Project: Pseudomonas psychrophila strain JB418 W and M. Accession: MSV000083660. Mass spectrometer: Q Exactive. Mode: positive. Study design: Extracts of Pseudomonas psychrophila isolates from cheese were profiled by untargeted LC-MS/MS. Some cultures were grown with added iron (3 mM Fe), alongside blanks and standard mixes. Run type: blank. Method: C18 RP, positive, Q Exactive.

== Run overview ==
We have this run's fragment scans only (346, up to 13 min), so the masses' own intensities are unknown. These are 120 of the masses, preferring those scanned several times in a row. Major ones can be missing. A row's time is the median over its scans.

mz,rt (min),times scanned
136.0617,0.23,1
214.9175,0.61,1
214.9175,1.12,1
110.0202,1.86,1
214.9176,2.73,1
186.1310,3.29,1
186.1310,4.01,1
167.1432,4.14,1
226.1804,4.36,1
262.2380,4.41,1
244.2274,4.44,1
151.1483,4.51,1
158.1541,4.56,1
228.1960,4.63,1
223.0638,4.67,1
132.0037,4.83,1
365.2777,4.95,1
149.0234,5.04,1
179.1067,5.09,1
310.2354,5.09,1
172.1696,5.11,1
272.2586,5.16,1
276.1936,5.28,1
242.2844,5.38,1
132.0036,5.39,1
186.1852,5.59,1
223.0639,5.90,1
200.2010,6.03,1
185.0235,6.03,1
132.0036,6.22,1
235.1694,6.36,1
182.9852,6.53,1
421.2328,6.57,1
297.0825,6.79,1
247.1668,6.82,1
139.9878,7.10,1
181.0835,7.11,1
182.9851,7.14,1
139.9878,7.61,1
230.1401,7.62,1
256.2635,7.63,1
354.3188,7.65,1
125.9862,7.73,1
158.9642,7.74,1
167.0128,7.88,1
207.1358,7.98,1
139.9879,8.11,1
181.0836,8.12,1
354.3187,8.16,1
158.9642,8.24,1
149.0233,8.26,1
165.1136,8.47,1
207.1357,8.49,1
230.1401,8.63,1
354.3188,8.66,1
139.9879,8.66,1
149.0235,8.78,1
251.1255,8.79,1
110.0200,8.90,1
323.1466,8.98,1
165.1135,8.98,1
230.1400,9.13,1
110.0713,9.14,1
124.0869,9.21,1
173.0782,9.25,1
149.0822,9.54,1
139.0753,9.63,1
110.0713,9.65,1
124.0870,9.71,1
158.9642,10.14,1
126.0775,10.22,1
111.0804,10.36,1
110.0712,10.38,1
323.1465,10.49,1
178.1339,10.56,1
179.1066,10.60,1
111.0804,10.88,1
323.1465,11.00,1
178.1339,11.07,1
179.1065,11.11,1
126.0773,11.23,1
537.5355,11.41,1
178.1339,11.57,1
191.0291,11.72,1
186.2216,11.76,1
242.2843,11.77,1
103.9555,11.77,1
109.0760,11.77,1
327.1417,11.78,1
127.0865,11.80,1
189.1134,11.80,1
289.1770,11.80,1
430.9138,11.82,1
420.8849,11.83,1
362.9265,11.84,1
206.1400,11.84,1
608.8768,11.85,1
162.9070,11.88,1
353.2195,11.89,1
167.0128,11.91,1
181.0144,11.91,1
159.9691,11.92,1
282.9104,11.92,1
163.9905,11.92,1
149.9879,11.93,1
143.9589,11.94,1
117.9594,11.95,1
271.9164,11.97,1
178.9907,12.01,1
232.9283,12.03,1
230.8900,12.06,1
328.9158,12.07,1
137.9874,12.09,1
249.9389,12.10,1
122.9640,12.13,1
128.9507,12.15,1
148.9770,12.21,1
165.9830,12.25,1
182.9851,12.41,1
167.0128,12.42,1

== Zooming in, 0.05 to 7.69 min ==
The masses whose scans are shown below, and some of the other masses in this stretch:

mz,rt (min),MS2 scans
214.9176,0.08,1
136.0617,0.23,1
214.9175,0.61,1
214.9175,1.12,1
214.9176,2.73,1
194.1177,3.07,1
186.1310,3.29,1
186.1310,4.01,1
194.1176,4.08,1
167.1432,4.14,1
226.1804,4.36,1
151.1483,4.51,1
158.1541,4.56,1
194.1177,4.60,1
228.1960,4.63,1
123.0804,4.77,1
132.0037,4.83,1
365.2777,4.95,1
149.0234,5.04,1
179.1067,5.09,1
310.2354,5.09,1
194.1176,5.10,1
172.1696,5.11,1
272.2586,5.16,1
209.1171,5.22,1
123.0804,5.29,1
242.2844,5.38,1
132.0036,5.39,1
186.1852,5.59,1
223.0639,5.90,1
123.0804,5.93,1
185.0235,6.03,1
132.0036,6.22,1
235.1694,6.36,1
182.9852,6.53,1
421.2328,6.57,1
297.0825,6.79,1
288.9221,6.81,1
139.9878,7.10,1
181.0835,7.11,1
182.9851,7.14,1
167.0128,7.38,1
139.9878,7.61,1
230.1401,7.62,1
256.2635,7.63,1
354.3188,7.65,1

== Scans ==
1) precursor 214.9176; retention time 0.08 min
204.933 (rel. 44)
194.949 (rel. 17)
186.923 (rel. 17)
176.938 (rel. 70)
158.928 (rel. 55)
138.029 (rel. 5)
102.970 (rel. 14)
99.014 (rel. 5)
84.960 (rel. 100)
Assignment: Likely inorganic or metal-containing ion.

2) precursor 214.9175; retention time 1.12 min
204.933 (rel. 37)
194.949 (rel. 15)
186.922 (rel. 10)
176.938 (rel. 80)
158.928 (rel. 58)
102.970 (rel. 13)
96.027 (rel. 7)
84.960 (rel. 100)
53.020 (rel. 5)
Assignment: Likely inorganic or metal-containing ion.

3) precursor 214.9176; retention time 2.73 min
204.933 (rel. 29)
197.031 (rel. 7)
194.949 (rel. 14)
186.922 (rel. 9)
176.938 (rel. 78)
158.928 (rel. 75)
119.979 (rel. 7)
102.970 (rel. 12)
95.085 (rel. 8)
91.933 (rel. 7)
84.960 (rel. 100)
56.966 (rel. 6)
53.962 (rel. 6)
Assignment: Likely inorganic or metal-containing ion.

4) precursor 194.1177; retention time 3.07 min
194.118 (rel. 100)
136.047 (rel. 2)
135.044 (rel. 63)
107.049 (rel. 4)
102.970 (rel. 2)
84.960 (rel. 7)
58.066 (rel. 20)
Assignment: Ion formula C11H16NO2+; adduct and structure open.
Candidates for C11H16NO2 [M]+, with the chance of each: (4-carboxyphenyl)methyl-trimethylazanium, C[N+](C)(C)Cc1ccc(C(=O)O)cc1 0.32; (3-carboxyphenyl)methyl-trimethylazanium, C[N+](C)(C)Cc1cccc(C(=O)O)c1 0.05; something else 0.63
Assigned peaks: m/z 58.066 C3H8N+ (loss of C8H8O2); m/z 107.049 C7H7O+ (loss of C4H9NO); m/z 135.044 C8H7O2+ (loss of C3H9N); m/z 194.118 C11H16NO2+ (precursor)

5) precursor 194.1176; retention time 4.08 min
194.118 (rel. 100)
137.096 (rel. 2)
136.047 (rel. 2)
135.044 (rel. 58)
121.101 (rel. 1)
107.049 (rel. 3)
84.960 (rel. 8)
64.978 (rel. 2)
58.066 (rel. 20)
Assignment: Ion formula C11H16NO2+; adduct and structure open.
Candidates for C11H16NO2 [M]+, with the chance of each: (4-carboxyphenyl)methyl-trimethylazanium, C[N+](C)(C)Cc1ccc(C(=O)O)cc1 0.32; (3-carboxyphenyl)methyl-trimethylazanium, C[N+](C)(C)Cc1cccc(C(=O)O)c1 0.05; something else 0.63
Assigned peaks: m/z 58.066 C3H8N+ (loss of C8H8O2); m/z 107.049 C7H7O+ (loss of C4H9NO); m/z 135.044 C8H7O2+ (loss of C3H9N); m/z 194.118 C11H16NO2+ (precursor)

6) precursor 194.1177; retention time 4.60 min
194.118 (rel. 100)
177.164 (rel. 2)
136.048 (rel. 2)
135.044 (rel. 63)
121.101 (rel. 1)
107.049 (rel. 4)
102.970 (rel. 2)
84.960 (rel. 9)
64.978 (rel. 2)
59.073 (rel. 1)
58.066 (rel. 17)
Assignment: Ion formula C11H16NO2+; adduct and structure open.
Candidates for C11H16NO2 [M]+, with the chance of each: (4-carboxyphenyl)methyl-trimethylazanium, C[N+](C)(C)Cc1ccc(C(=O)O)cc1 0.32; (3-carboxyphenyl)methyl-trimethylazanium, C[N+](C)(C)Cc1cccc(C(=O)O)c1 0.05; something else 0.63
Assigned peaks: m/z 58.066 C3H8N+ (loss of C8H8O2); m/z 107.049 C7H7O+ (loss of C4H9NO); m/z 135.044 C8H7O2+ (loss of C3H9N); m/z 194.118 C11H16NO2+ (precursor)

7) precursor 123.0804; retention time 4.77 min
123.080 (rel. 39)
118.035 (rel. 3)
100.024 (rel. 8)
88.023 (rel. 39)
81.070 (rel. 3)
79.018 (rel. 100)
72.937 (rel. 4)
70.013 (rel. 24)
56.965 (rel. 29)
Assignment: C8H11O+; most likely C8H10O as [M+H]+. No structure assigned.
Assigned peaks: m/z 79.018 C5H3O+ (loss of C3H8); m/z 123.080 C8H11O+ (precursor)

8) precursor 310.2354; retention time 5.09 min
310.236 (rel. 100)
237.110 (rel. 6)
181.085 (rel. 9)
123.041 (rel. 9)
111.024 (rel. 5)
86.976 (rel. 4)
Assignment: Tentative composition C16H33NNaO3+. This ion alone may not settle the call.

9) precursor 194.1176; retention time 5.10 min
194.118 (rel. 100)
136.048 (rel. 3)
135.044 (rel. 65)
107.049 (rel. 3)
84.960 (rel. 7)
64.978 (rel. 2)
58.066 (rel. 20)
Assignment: Ion formula C11H16NO2+; adduct and structure open.
Candidates for C11H16NO2 [M]+, with the chance of each: (4-carboxyphenyl)methyl-trimethylazanium, C[N+](C)(C)Cc1ccc(C(=O)O)cc1 0.32; (3-carboxyphenyl)methyl-trimethylazanium, C[N+](C)(C)Cc1cccc(C(=O)O)c1 0.05; something else 0.63
Assigned peaks: m/z 58.066 C3H8N+ (loss of C8H8O2); m/z 107.049 C7H7O+ (loss of C4H9NO); m/z 135.044 C8H7O2+ (loss of C3H9N); m/z 194.118 C11H16NO2+ (precursor)

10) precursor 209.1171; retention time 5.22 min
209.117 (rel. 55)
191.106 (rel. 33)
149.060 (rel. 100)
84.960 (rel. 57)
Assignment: C12H17O3+; most likely C12H16O3 as [M+H]+. No structure assigned.
Assigned peaks: m/z 149.060 C9H9O2+ (loss of C3H8O); m/z 191.106 C12H15O2+ (loss of H2O); m/z 209.117 C12H17O3+ (precursor)

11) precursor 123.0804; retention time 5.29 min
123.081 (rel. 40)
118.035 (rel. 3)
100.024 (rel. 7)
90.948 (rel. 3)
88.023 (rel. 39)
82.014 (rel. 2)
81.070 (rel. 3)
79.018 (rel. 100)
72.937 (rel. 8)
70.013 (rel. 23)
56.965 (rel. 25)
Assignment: C8H11O+; most likely C8H10O as [M+H]+. No structure assigned.
Candidates for C8H10O [M+H]+, with the chance of each: 4-Methylbenzyl alcohol, Cc1ccc(CO)cc1 0.09; Benzyl methyl ether, COCc1ccccc1 0.06; 1-Phenylethanol, CC(O)c1ccccc1 0.05; 2-Methylbenzyl alcohol, Cc1ccccc1CO 0.05; 2-Phenylethanol, OCCc1ccccc1 0.04; something else 0.71
Assigned peaks: m/z 79.018 C5H3O+ (loss of C3H8); m/z 123.081 C8H11O+ (precursor)

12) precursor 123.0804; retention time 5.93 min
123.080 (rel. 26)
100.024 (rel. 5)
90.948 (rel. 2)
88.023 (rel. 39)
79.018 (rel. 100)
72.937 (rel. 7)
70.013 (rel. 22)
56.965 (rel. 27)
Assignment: C8H11O+; most likely C8H10O as [M+H]+. No structure assigned. Class: Benzene and substituted derivatives.
Candidates for C8H10O [M+H]+, with the chance of each: 4-Methylbenzyl alcohol, Cc1ccc(CO)cc1 0.09; Benzyl methyl ether, COCc1ccccc1 0.06; 1-Phenylethanol, CC(O)c1ccccc1 0.05; 2-Methylbenzyl alcohol, Cc1ccccc1CO 0.05; 2-Phenylethanol, OCCc1ccccc1 0.04; something else 0.71
Assigned peaks: m/z 79.018 C5H3O+ (loss of C3H8); m/z 123.080 C8H11O+ (precursor)

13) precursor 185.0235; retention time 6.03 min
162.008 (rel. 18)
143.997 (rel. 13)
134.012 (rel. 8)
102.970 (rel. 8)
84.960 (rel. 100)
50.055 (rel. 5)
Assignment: Reads as calcium adduct ion (CaC5H9N2O3+).

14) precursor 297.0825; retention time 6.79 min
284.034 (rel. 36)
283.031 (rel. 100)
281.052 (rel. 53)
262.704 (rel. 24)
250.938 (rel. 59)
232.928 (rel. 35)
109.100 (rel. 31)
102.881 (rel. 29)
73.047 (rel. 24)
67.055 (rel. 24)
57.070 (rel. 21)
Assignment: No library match. No formula scored well. Low-mass fragments fit 67.055 C5H7+, 57.070 C4H9+.

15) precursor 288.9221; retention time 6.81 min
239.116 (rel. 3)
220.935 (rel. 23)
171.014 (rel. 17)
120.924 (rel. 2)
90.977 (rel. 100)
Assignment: Likely inorganic or metal-containing ion.

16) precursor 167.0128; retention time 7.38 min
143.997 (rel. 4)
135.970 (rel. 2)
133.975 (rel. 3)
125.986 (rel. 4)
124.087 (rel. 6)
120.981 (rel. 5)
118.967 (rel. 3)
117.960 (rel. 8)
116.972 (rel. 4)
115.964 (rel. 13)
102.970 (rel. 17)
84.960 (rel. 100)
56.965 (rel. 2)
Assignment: Likely inorganic or metal-containing ion.

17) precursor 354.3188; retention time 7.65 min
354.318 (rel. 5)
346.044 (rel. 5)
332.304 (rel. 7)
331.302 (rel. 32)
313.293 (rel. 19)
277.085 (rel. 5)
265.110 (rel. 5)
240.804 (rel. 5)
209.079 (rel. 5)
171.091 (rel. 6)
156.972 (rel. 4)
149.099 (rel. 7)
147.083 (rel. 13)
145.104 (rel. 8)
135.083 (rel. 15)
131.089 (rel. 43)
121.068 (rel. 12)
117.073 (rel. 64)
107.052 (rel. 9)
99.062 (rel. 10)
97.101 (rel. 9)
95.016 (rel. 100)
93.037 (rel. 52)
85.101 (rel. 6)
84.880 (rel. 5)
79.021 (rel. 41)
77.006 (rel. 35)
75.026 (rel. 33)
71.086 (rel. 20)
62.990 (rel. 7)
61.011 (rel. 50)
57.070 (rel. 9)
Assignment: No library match. No formula scored well. Low-mass fragments fit 97.101 C7H13+, 85.101 C6H13+, 71.086 C5H11+, 57.070 C4H9+.

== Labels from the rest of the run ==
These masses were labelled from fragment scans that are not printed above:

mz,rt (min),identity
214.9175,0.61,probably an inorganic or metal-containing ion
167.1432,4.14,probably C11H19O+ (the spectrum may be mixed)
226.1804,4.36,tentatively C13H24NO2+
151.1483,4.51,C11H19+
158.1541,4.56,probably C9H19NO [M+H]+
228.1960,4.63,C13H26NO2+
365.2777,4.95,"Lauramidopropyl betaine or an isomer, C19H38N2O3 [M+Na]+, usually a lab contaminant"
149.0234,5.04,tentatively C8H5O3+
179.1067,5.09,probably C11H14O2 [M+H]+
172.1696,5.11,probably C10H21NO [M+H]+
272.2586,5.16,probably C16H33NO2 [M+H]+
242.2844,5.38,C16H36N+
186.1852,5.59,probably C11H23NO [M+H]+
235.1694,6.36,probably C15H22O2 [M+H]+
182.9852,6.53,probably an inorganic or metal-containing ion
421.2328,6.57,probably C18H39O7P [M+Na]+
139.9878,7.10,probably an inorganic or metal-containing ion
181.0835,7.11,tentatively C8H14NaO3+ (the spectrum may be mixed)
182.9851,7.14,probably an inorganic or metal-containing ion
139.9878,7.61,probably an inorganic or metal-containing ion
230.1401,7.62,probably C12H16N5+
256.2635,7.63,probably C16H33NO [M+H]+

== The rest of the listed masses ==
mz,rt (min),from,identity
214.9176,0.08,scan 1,probably an inorganic or metal-containing ion
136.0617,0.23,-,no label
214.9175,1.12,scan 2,probably an inorganic or metal-containing ion
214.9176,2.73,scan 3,probably an inorganic or metal-containing ion
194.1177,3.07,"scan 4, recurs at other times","C11H16NO2+ (perhaps background, or a peak's tail)"
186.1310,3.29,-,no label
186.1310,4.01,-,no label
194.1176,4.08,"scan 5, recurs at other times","C11H16NO2+ (perhaps background, or a peak's tail)"
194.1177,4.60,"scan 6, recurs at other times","C11H16NO2+ (perhaps background, or a peak's tail)"
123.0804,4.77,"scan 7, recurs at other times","probably C8H10O [M+H]+ (perhaps background, or a peak's tail)"
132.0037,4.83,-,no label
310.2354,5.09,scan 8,tentatively C16H33NNaO3+
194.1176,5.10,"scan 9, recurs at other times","C11H16NO2+ (perhaps background, or a peak's tail)"
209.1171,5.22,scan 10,probably C12H16O3 [M+H]+
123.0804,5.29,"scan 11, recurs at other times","probably C8H10O [M+H]+ (perhaps background, or a peak's tail)"
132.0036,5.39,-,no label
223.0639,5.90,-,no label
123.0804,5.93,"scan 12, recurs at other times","probably C8H10O [M+H]+ (perhaps background, or a peak's tail)"
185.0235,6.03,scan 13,probably a calcium adduct ion
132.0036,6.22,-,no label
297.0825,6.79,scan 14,no label
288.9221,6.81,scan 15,probably an inorganic or metal-containing ion
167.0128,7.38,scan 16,probably an inorganic or metal-containing ion
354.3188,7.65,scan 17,no label